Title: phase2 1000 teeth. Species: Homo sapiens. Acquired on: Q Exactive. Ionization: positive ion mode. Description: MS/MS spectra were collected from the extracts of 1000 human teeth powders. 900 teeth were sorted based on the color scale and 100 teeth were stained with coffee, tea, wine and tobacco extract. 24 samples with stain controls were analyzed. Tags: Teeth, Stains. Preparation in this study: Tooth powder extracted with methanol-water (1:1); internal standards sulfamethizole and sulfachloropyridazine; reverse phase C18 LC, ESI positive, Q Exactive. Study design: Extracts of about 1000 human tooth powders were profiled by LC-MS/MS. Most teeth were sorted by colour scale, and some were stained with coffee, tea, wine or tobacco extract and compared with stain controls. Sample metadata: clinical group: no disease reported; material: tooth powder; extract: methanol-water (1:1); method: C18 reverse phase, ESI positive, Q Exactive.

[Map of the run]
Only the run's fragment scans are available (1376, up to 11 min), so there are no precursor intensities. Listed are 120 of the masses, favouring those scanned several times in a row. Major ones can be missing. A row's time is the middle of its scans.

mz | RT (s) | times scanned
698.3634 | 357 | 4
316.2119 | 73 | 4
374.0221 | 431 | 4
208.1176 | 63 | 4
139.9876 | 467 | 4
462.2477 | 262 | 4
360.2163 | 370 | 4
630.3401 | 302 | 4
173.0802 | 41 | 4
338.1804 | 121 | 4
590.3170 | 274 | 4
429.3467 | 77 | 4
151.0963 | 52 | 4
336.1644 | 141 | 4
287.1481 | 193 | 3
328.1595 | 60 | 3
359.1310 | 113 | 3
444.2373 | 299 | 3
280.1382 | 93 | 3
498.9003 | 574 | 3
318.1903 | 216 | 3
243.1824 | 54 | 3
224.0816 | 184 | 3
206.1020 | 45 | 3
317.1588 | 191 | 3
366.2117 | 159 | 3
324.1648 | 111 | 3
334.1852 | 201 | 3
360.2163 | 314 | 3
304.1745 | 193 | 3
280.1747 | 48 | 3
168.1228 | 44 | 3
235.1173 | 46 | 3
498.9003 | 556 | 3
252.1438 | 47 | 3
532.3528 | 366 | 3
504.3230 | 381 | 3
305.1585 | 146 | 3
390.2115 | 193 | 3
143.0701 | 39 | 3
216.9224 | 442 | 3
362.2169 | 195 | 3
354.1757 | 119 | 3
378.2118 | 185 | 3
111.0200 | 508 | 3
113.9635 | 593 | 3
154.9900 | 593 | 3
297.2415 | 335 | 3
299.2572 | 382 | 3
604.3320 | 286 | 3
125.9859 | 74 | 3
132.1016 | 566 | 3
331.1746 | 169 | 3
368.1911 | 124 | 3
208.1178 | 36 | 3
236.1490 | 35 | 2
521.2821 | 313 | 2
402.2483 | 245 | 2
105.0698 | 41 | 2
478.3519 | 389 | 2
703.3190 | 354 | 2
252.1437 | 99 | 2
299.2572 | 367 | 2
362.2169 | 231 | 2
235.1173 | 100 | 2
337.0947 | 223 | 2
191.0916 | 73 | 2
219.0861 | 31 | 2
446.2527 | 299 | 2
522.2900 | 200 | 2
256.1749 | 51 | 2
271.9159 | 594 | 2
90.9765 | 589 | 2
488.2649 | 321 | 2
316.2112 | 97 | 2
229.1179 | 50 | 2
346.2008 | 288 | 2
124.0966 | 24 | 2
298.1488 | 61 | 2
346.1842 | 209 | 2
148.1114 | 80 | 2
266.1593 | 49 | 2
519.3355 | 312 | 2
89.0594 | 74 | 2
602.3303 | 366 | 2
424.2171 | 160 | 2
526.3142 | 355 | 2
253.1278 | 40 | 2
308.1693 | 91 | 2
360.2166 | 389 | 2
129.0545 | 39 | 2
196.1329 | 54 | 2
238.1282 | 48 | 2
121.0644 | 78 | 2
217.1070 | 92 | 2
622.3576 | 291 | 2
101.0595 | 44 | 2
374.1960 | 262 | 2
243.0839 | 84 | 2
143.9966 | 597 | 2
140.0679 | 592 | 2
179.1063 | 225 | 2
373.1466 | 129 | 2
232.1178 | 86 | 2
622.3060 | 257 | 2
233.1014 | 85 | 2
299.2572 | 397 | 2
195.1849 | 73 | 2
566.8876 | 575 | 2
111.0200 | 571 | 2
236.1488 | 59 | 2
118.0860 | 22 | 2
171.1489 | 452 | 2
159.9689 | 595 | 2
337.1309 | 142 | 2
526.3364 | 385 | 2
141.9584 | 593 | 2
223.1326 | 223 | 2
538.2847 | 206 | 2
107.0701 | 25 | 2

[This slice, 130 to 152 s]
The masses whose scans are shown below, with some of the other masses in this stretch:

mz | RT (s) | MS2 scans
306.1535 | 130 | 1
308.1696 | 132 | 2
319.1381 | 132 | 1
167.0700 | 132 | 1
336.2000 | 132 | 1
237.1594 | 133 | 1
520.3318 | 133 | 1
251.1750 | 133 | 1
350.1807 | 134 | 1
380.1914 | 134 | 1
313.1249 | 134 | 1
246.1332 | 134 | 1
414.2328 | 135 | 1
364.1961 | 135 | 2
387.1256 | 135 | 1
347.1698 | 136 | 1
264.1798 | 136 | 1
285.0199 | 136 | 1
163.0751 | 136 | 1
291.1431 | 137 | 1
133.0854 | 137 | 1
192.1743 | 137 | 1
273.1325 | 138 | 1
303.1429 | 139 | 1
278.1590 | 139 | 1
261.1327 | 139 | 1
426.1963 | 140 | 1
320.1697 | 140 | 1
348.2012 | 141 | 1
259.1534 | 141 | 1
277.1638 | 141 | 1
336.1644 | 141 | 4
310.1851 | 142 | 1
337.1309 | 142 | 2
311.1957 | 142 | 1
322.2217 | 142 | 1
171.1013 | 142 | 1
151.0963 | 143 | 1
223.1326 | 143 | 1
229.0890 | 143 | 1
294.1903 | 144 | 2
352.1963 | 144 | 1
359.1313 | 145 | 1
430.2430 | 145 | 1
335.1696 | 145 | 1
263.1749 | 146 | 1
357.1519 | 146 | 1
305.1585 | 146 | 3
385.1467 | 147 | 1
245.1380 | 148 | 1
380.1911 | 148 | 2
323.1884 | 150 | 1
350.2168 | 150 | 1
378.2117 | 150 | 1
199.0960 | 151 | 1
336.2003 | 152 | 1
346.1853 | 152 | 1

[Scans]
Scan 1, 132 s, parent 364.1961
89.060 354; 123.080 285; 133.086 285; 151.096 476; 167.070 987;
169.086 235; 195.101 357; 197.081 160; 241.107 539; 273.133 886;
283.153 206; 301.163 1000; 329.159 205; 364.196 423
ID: Likely formula C16H26O8 ([M+NH4]+, ion C16H30NO8+).
Peak assignments: m/z 89.060 C4H9O2+ | m/z 123.080 C8H11O+ | m/z 133.086 C6H13O3+ | m/z 151.096 C6H15O4+ | m/z 167.070 C9H11O3+ | m/z 169.086 C9H13O3+ | m/z 195.101 C11H15O3+ | m/z 197.081 C10H13O4+ | m/z 273.133 C13H21O6+ (loss of C3H9NO2) | m/z 283.153 C15H23O5+ | m/z 301.163 C15H25O6+ (loss of CH5NO2) | m/z 329.159 C16H25O7+ (loss of H2O + NH3) | m/z 364.196 precursor

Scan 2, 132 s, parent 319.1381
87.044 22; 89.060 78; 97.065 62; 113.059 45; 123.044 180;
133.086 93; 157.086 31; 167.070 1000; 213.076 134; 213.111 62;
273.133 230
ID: Best ion formula, uncertain: C14H23O8+.
Peak assignments: m/z 89.060 C4H9O2+ | m/z 97.065 C6H9O+ | m/z 113.059 C6H9O2+ | m/z 123.044 C7H7O2+ | m/z 133.086 C6H13O3+ | m/z 167.070 C9H11O3+ | m/z 213.076 C10H13O5+ | m/z 213.111 C11H17O4+ | m/z 273.133 C13H21O6+ (loss of CH2O2)

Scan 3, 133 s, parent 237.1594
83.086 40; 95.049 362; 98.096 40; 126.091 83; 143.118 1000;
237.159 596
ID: Likely formula C13H20N2O2 ([M+H]+, ion C13H21N2O2+).
Peak assignments: m/z 83.086 C6H11+ | m/z 95.049 C6H7O+ | m/z 126.091 C7H12NO+ | m/z 143.118 C7H15N2O+ (loss of C6H6O) | m/z 237.159 precursor

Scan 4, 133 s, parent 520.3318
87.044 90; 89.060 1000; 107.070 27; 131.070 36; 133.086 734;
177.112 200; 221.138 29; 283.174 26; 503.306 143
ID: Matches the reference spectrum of undecaethylene glycol. Formula C22H46O12, ion [M+NH4]+, structure OCCOCCOCCOCCOCCOCCOCCOCCOCCOCCOCCO.
Peak assignments: m/z 87.044 C4H7O2+ | m/z 89.060 C4H9O2+ | m/z 131.070 C6H11O3+ | m/z 133.086 C6H13O3+ | m/z 177.112 C8H17O4+ | m/z 221.138 C10H21O5+ | m/z 503.306 C22H47O12+ (loss of NH3)

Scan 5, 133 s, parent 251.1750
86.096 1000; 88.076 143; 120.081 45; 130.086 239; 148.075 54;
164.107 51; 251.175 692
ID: Level 2: Lidocaine-N-Oxide | C14H22N2O2 | [M+H]+ | C(C)[N+]([O-])(CC)CC(=O)Nc1c(C)cccc1C.
Peak assignments: m/z 86.096 C5H12N+ | m/z 88.076 C4H10NO+ | m/z 120.081 C8H10N+ | m/z 130.086 C6H12NO2+ | m/z 148.075 C9H10NO+ | m/z 164.107 C10H14NO+ (loss of C4H9NO) | m/z 251.175 precursor

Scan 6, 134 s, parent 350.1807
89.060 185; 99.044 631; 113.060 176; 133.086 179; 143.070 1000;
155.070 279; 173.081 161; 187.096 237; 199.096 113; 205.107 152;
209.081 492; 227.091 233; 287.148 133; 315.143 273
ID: Best ion formula, uncertain: C15H28NO8+. This scan alone may not settle the call.
Peak assignments: m/z 89.060 C4H9O2+ | m/z 99.044 C5H7O2+ | m/z 113.060 C6H9O2+ | m/z 133.086 C6H13O3+ | m/z 143.070 C7H11O3+ | m/z 155.070 C8H11O3+ | m/z 173.081 C8H13O4+ | m/z 187.096 C9H15O4+ | m/z 199.096 C10H15O4+ | m/z 205.107 C9H17O5+ | m/z 287.148 C14H23O6+ (loss of CH5NO2) | m/z 315.143 C15H23O7+ (loss of H2O + NH3)

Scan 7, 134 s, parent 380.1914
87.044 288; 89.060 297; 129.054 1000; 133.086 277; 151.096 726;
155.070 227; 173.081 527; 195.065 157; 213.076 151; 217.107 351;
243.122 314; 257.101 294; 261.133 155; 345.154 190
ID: Likely formula C16H26O9 ([M+NH4]+, ion C16H30NO9+). This scan alone may not settle the call.
Peak assignments: m/z 87.044 C4H7O2+ | m/z 89.060 C4H9O2+ | m/z 129.054 C6H9O3+ | m/z 133.086 C6H13O3+ | m/z 151.096 C6H15O4+ | m/z 155.070 C8H11O3+ | m/z 173.081 C8H13O4+ | m/z 195.065 C10H11O4+ | m/z 217.107 C10H17O5+ | m/z 243.122 C12H19O5+ | m/z 261.133 C12H21O6+ | m/z 345.154 C16H25O8+ (loss of H2O + NH3)

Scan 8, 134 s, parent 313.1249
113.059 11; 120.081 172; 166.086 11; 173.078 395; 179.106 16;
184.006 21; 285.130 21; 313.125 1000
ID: No formula scored well. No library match.

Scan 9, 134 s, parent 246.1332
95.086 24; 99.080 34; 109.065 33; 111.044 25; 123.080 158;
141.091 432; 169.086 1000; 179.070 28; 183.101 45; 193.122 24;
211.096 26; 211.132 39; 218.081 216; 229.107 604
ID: Likely formula C11H16O5 ([M+NH4]+, ion C11H20NO5+).
Peak assignments: m/z 123.080 C8H11O+ | m/z 141.091 C8H13O2+ | m/z 169.086 C9H13O3+ (loss of C2H7NO2) | m/z 183.101 C10H15O3+ (loss of CH5NO2) | m/z 229.107 C11H17O5+ (loss of NH3)

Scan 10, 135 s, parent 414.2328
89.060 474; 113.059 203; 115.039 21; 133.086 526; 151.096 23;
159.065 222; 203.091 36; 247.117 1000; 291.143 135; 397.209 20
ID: Best ion formula, uncertain: C17H36NO10+. This scan alone may not settle the call.
Peak assignments: m/z 89.060 C4H9O2+ | m/z 113.059 C6H9O2+ | m/z 133.086 C6H13O3+ | m/z 159.065 C7H11O4+

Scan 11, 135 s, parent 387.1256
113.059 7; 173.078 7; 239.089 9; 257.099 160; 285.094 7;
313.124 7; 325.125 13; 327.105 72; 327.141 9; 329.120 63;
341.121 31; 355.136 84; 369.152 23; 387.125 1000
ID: Best ion formula, uncertain: C15H24NaO10+.
Peak assignments: m/z 113.059 C6H9O2+ | m/z 173.078 C6H14NaO4+ | m/z 239.089 C10H16NaO5+ | m/z 257.099 C10H18NaO6+ | m/z 285.094 C11H18NaO7+ | m/z 313.124 C13H22NaO7+ (loss of C2H2O3) | m/z 325.125 C14H22NaO7+ (loss of CH2O3) | m/z 327.105 C13H20NaO8+ (loss of C2H4O2) | m/z 329.120 C13H22NaO8+ (loss of C2H2O2) | m/z 341.121 C14H22NaO8+ (loss of CH2O2) | m/z 387.125 precursor

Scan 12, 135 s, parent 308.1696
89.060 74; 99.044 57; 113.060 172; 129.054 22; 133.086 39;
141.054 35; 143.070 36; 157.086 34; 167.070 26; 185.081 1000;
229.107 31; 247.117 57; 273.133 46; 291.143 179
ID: The ion is C13H26NO7+. This scan alone may not settle the call. Some main peaks are unassigned, so the spectrum may be mixed.

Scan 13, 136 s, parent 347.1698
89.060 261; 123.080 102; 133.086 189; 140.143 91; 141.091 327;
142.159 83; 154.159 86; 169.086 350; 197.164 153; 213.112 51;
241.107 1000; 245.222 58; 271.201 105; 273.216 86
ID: Comes out with scan 1, and together they fit one molecule, C16H26O8, as [M+NH4]+ there and [M+H]+ here. That would make the ion C16H27O8+.
Peak assignments: m/z 89.060 C4H9O2+ | m/z 123.080 C8H11O+ | m/z 133.086 C6H13O3+ | m/z 141.091 C8H13O2+ | m/z 169.086 C9H13O3+ | m/z 213.112 C11H17O4+ | m/z 241.107 C12H17O5+

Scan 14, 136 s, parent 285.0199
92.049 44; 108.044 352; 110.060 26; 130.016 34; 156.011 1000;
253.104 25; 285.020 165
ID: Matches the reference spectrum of Sulfachloropyridazine. Formula C10H9ClN4O2S, ion [M+H]+, structure Nc1ccc(S(=O)(=O)Nc2ccc(Cl)nn2)cc1.
Peak assignments: m/z 92.049 C6H6N+ | m/z 108.044 C6H6NO+ | m/z 110.060 C6H8NO+ | m/z 130.016 C4H5ClN3+ | m/z 156.011 C6H6NO2S+ | m/z 285.020 precursor

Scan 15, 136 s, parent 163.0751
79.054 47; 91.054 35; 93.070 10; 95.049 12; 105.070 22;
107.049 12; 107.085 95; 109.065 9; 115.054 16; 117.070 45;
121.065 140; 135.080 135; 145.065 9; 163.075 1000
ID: The ion is C10H11O2+.
Peak assignments: m/z 79.054 C6H7+ (loss of C4H4O2) | m/z 91.054 C7H7+ (loss of C3H4O2) | m/z 93.070 C7H9+ (loss of C3H2O2) | m/z 95.049 C6H7O+ (loss of C4H4O) | m/z 105.070 C8H9+ (loss of C2H2O2) | m/z 107.049 C7H7O+ (loss of C3H4O) | m/z 107.085 C8H11+ (loss of C2O2) | m/z 109.065 C7H9O+ (loss of C3H2O) | m/z 115.054 C9H7+ (loss of CH4O2) | m/z 117.070 C9H9+ (loss of CH2O2) | m/z 121.065 C8H9O+ (loss of C2H2O) | m/z 135.080 C9H11O+ (loss of CO) | m/z 145.065 C10H9O+ (loss of H2O) | m/z 163.075 precursor

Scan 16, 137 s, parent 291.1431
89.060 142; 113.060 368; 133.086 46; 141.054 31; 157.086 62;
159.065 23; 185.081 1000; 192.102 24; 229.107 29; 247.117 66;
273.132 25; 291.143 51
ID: Best ion formula, uncertain: C13H23O7+.
Peak assignments: m/z 89.060 C4H9O2+ | m/z 113.060 C6H9O2+ | m/z 133.086 C6H13O3+ | m/z 157.086 C8H13O3+ | m/z 185.081 C9H13O4+ | m/z 247.117 C11H19O6+ (loss of C2H4O) | m/z 291.143 precursor

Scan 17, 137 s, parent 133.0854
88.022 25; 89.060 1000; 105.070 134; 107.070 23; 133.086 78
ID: The ion is C6H13O3+. Possibly formed in the source.
Peak assignments: m/z 89.060 C4H9O2+ (loss of C2H4O) | m/z 133.086 precursor

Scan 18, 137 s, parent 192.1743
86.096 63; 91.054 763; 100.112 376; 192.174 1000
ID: Tentatively Benzyl-triethylammonium, CC[N+](CC)(CC)Cc1ccccc1 or a related isomer (C13H22N, [M]+). Class: Benzene and substituted derivatives.
Structure candidates for C13H22N [M]+, most likely first: 47% Benzyl-triethylammonium, CC[N+](CC)(CC)Cc1ccccc1 | 53% something else
Peak assignments: m/z 86.096 C5H12N+ | m/z 91.054 C7H7+ | m/z 100.112 C6H14N+ (loss of C7H8) | m/z 192.174 precursor

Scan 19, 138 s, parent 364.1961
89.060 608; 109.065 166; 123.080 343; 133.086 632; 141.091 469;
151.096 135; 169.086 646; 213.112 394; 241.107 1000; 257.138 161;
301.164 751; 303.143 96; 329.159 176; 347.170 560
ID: Likely formula C16H26O8 ([M+NH4]+, ion C16H30NO8+).
Peak assignments: m/z 89.060 C4H9O2+ | m/z 109.065 C7H9O+ | m/z 123.080 C8H11O+ | m/z 133.086 C6H13O3+ | m/z 141.091 C8H13O2+ | m/z 151.096 C6H15O4+ | m/z 169.086 C9H13O3+ | m/z 213.112 C11H17O4+ | m/z 257.138 C13H21O5+ | m/z 301.164 C15H25O6+ (loss of CH5NO2) | m/z 303.143 C14H23O7+ (loss of C2H7NO) | m/z 329.159 C16H25O7+ (loss of H2O + NH3) | m/z 347.170 C16H27O8+ (loss of NH3)

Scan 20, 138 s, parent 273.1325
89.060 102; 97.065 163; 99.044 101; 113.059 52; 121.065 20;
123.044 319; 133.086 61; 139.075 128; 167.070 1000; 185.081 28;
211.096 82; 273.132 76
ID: Best ion formula, uncertain: C13H21O6+.
Peak assignments: m/z 89.060 C4H9O2+ | m/z 97.065 C6H9O+ | m/z 99.044 C5H7O2+ | m/z 113.059 C6H9O2+ | m/z 123.044 C7H7O2+ | m/z 133.086 C6H13O3+ | m/z 139.075 C8H11O2+ | m/z 167.070 C9H11O3+ | m/z 211.096 C11H15O4+ (loss of C2H6O2) | m/z 273.132 precursor

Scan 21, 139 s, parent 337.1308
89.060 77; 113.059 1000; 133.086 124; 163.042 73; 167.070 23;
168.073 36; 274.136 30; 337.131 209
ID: Small ions: 133.086 C6H13O3+, 113.059 C6H9O2+, 89.060 C4H9O2+. Tentative formulas, best first: C14H25O7S+, score 0.38. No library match.

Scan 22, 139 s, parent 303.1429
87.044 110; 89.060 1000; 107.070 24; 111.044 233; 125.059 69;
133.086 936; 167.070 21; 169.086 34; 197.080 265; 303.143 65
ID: Best ion formula, uncertain: C14H23O7+.
Peak assignments: m/z 87.044 C4H7O2+ | m/z 89.060 C4H9O2+ | m/z 111.044 C6H7O2+ | m/z 125.059 C7H9O2+ | m/z 133.086 C6H13O3+ | m/z 197.080 C10H13O4+ | m/z 303.143 precursor

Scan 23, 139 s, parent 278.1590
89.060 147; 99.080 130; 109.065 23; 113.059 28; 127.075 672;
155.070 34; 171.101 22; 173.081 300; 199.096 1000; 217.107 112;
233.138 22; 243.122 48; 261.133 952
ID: The ion is C12H24NO6+.
Peak assignments: m/z 89.060 C4H9O2+ | m/z 99.080 C6H11O+ | m/z 127.075 C7H11O2+ | m/z 173.081 C8H13O4+ | m/z 199.096 C10H15O4+ | m/z 217.107 C10H17O5+ (loss of C2H7NO) | m/z 243.122 C12H19O5+ (loss of H2O + NH3) | m/z 261.133 C12H21O6+ (loss of NH3)

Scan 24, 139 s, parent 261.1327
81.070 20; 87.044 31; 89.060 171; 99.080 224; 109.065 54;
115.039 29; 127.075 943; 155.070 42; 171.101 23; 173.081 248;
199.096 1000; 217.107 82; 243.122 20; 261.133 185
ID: The ion is C12H21O6+.
Peak assignments: m/z 89.060 C4H9O2+ | m/z 99.080 C6H11O+ | m/z 109.065 C7H9O+ | m/z 127.075 C7H11O2+ | m/z 155.070 C8H11O3+ | m/z 173.081 C8H13O4+ (loss of C4H8O2) | m/z 199.096 C10H15O4+ (loss of C2H6O2) | m/z 217.107 C10H17O5+ (loss of C2H4O) | m/z 261.133 precursor

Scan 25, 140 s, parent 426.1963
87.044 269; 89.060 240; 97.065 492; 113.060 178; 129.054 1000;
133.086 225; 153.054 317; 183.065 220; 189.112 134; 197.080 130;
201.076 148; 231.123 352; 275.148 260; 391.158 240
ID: Best ion formula, uncertain: C17H32NO11+.
Peak assignments: m/z 87.044 C4H7O2+ | m/z 89.060 C4H9O2+ | m/z 97.065 C6H9O+ | m/z 113.060 C6H9O2+ | m/z 129.054 C6H9O3+ | m/z 133.086 C6H13O3+ | m/z 153.054 C8H9O3+ | m/z 183.065 C9H11O4+ | m/z 189.112 C9H17O4+ | m/z 197.080 C10H13O4+ | m/z 201.076 C9H13O5+ | m/z 231.123 C11H19O5+ | m/z 275.148 C13H23O6+ | m/z 391.158 C17H27O10+ (loss of H2O + NH3)

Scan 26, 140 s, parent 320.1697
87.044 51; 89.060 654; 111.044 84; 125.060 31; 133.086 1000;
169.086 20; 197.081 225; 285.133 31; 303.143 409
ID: Likely formula C14H22O7 ([M+NH4]+, ion C14H26NO7+).
Peak assignments: m/z 87.044 C4H7O2+ | m/z 89.060 C4H9O2+ | m/z 111.044 C6H7O2+ | m/z 133.086 C6H13O3+ | m/z 303.143 C14H23O7+ (loss of NH3)

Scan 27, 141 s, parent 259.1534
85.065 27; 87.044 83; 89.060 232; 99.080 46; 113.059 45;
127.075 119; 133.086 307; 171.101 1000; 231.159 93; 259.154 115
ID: The ion is C13H23O5+.
Peak assignments: m/z 87.044 C4H7O2+ | m/z 89.060 C4H9O2+ | m/z 99.080 C6H11O+ | m/z 113.059 C6H9O2+ | m/z 127.075 C7H11O2+ | m/z 133.086 C6H13O3+ | m/z 171.101 C9H15O3+ (loss of C4H8O2) | m/z 231.159 C12H23O4+ (loss of CO) | m/z 259.154 precursor

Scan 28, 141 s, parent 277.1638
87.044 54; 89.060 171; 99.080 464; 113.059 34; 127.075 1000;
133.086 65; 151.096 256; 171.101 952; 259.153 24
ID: Likely formula C13H24O6 ([M+H]+, ion C13H25O6+).
Peak assignments: m/z 87.044 C4H7O2+ | m/z 89.060 C4H9O2+ | m/z 99.080 C6H11O+ | m/z 127.075 C7H11O2+ | m/z 133.086 C6H13O3+ | m/z 151.096 C6H15O4+ | m/z 171.101 C9H15O3+

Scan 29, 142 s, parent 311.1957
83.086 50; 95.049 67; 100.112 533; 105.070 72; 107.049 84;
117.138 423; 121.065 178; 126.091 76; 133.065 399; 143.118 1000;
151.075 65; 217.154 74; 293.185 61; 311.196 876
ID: Likely formula C16H26N2O4 ([M+H]+, ion C16H27N2O4+).
Structure candidates for C16H26N2O4 [M+H]+, most likely first: 10% NCCCCCCNC(=O)OCC(O)COc1ccccc1 (in silico) | 90% something else
Peak assignments: m/z 83.086 C6H11+ | m/z 95.049 C6H7O+ | m/z 100.112 C6H14N+ | m/z 105.070 C8H9+ | m/z 107.049 C7H7O+ | m/z 117.138 C6H17N2+ | m/z 121.065 C8H9O+ | m/z 126.091 C7H12NO+ | m/z 133.065 C9H9O+ | m/z 143.118 C7H15N2O+ | m/z 151.075 C9H11O2+ | m/z 217.154 C10H21N2O3+ (loss of C6H6O) | m/z 293.185 C16H25N2O3+ (loss of H2O) | m/z 311.196 precursor

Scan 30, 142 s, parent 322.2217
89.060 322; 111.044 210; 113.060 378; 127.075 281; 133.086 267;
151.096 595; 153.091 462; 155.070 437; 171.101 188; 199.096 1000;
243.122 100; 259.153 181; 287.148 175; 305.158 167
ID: Small ions: 133.086 C6H13O3+, 113.060 C6H9O2+, 111.044 C6H7O2+, 89.060 C4H9O2+. Often a marker: 133.086 (polyethylene glycol unit), 89.060 (polyethylene glycol unit); isomers are possible. Tentative formulas, best first: C15H32NO6+, score 0.22. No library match.

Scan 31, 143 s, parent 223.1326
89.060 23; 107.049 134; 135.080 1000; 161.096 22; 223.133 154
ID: The ion is C13H19O3+.
Peak assignments: m/z 107.049 C7H7O+ | m/z 135.080 C9H11O+ (loss of C4H8O2) | m/z 223.133 precursor

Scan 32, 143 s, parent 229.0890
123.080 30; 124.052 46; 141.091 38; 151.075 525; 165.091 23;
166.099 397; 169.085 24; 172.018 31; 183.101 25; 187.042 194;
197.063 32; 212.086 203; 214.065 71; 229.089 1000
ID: Likely formula C11H16O3S ([M+H]+, ion C11H17O3S+).
Peak assignments: m/z 123.080 C8H11O+ | m/z 141.091 C8H13O2+ (loss of C3H4OS) | m/z 151.075 C9H11O2+ (loss of C2H6OS) | m/z 165.091 C10H13O2+ (loss of CH4OS) | m/z 166.099 C10H14O2+• | m/z 169.085 C9H13O3+ (loss of C2H4S) | m/z 183.101 C10H15O3+ (loss of CH2S) | m/z 187.042 C8H11O3S+ (loss of C3H6) | m/z 197.063 C10H13O2S+ (loss of CH4O) | m/z 212.086 C11H16O2S+• | m/z 214.065 C10H14O3S+• | m/z 229.089 precursor

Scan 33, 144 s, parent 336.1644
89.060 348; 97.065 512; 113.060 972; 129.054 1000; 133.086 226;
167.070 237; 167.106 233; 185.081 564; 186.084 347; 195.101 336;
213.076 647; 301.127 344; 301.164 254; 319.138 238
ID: Likely formula C14H22O8 ([M+NH4]+, ion C14H26NO8+).
Peak assignments: m/z 89.060 C4H9O2+ | m/z 97.065 C6H9O+ | m/z 113.060 C6H9O2+ | m/z 129.054 C6H9O3+ | m/z 133.086 C6H13O3+ | m/z 167.070 C9H11O3+ | m/z 167.106 C10H15O2+ | m/z 185.081 C9H13O4+ | m/z 195.101 C11H15O3+ | m/z 301.127 C14H21O7+ (loss of H2O + NH3) | m/z 319.138 C14H23O8+ (loss of NH3)

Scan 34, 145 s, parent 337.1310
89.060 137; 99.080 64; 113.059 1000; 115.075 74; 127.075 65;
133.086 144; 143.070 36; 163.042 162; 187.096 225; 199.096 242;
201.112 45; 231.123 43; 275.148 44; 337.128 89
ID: Tentative formulas, best first: C14H25O7S+, score 0.80. The first would be C14H24O7S as [M+H]+. If C14H25O7S+: fragments: 275.148 C13H23O6+, 231.123 C11H19O5+, 201.112 C10H17O4+, 199.096 C10H15O4+, 187.096 C9H15O4+, 163.042 C6H11O3S+, 133.086 C6H13O3+, 127.075 C7H11O2+, 115.075 C6H11O2+, 113.059 C6H9O2+, 99.080 C6H11O+, 89.060 C4H9O2+. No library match.

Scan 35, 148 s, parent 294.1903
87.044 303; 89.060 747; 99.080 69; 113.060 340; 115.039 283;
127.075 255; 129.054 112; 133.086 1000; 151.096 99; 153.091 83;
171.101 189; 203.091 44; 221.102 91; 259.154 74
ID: Elutes with scan 28, and the two masses fit one molecule, C13H24O6, as [M+H]+ there and [M+NH4]+ here. That would make the ion C13H28NO6+.
Peak assignments: m/z 87.044 C4H7O2+ | m/z 89.060 C4H9O2+ | m/z 99.080 C6H11O+ | m/z 113.060 C6H9O2+ | m/z 115.039 C5H7O3+ | m/z 127.075 C7H11O2+ | m/z 129.054 C6H9O3+ | m/z 133.086 C6H13O3+ | m/z 151.096 C6H15O4+ | m/z 153.091 C9H13O2+ | m/z 221.102 C9H17O6+ (loss of C4H11N) | m/z 259.154 C13H23O5+ (loss of H2O + NH3)

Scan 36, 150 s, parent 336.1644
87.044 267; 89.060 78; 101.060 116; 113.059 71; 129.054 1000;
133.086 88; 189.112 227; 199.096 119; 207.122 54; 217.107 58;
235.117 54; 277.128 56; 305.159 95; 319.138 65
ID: Likely formula C14H22O8 ([M+NH4]+, ion C14H26NO8+).
Structure candidates for C14H22O8 [M+NH4]+, most likely first: 26% CC(=O)CC(=O)OCCOCCOCCOC(=O)CC(C)=O | 74% something else
Peak assignments: m/z 87.044 C4H7O2+ | m/z 89.060 C4H9O2+ | m/z 101.060 C5H9O2+ | m/z 113.059 C6H9O2+ | m/z 129.054 C6H9O3+ | m/z 133.086 C6H13O3+ | m/z 189.112 C9H17O4+ | m/z 199.096 C10H15O4+ | m/z 207.122 C9H19O5+ | m/z 217.107 C10H17O5+ | m/z 235.117 C10H19O6+ | m/z 277.128 C12H21O7+ (loss of C2H5NO) | m/z 319.138 C14H23O8+ (loss of NH3)

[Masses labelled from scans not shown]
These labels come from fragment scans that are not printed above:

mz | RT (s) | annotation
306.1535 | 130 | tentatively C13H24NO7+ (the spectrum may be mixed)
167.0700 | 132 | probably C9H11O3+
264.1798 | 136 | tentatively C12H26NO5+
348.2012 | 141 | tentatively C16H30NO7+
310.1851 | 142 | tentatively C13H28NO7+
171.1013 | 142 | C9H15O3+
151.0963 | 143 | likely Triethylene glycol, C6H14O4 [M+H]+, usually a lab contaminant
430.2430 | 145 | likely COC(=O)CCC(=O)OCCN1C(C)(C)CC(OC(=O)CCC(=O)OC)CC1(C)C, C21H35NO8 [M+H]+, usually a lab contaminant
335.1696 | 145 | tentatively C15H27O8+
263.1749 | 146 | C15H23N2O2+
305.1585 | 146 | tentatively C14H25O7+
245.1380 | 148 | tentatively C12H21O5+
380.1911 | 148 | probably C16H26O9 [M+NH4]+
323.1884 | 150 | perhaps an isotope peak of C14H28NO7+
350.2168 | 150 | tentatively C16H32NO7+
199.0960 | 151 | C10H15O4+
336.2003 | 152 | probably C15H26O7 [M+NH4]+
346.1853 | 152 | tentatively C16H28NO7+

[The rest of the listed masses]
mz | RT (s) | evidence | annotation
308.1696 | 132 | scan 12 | probably C13H26NO7+ (the spectrum may be mixed), in a PEG-type series, so probably a contaminant
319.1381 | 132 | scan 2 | tentatively C14H23O8+
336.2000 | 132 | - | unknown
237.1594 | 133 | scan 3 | probably C13H20N2O2 [M+H]+
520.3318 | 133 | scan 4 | putatively undecaethylene glycol, C22H46O12 [M+NH4]+, usually a lab contaminant
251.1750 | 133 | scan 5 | putatively Lidocaine-N-Oxide, C14H22N2O2 [M+H]+
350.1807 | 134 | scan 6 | tentatively C15H28NO8+
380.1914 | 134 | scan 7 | probably C16H26O9 [M+NH4]+
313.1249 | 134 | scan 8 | unknown
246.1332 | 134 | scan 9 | probably C11H16O5 [M+NH4]+
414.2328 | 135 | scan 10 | tentatively C17H36NO10+
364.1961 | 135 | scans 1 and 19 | probably C16H26O8 [M+NH4]+
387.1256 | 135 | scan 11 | tentatively C15H24NaO10+
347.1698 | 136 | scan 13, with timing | probably [M+H]+ of the molecule that gives 364.1961 (C16H26O8)
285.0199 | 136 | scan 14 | putatively Sulfachloropyridazine, C10H9ClN4O2S [M+H]+, often an added standard
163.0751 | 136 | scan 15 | C10H11O2+
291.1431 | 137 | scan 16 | tentatively C13H23O7+
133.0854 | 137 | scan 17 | C6H13O3+
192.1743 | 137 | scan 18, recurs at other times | tentatively Benzyl-triethylammonium or an isomer, C13H22N [M]+, usually a lab contaminant (perhaps background, or a peak's tail)
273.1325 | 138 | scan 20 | tentatively C13H21O6+
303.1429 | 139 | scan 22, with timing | probably [M+H]+ of the molecule that gives 320.1697 (C14H22O7)
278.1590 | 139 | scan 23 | C12H24NO6+
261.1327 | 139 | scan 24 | C12H21O6+
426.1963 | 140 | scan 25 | tentatively C17H32NO11+
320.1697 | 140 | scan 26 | probably C14H22O7 [M+NH4]+
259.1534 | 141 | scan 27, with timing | probably [M+H-H2O]+ of the molecule that gives 277.1638 (C13H24O6)
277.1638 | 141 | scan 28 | probably C13H24O6 [M+H]+
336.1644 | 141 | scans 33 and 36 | probably C14H22O8 [M+NH4]+
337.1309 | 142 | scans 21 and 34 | unknown
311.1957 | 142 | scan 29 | probably C16H26N2O4 [M+H]+
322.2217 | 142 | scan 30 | unknown
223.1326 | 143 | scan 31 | C13H19O3+
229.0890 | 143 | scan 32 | probably C11H16O3S [M+H]+
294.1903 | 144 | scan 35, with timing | probably [M+NH4]+ of the molecule that gives 277.1638 (C13H24O6)
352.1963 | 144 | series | likely a PEG-type polymer or detergent, one of a series 44.026 Da apart in neutral mass
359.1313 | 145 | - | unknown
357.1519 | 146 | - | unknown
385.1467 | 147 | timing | probably [M+Na]+ of the molecule that gives 380.1911 (C16H26O9)
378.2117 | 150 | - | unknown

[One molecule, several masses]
- At 135 s, 2 masses probably come from one molecule, C16H26O8: 364.1961 [M+NH4]+ and 347.1698 [M+H]+.
- At 140 s, 2 masses probably come from one molecule, C14H22O7: 320.1697 [M+NH4]+ and 303.1429 [M+H]+.
- At 141 s, 3 masses probably come from one molecule, C13H24O6: 277.1638 [M+H]+, 294.1903 [M+NH4]+ and 259.1534 [M+H-H2O]+.
- At 148 s, 2 masses probably come from one molecule, C16H26O9: 380.1911 [M+NH4]+ and 385.1467 [M+Na]+.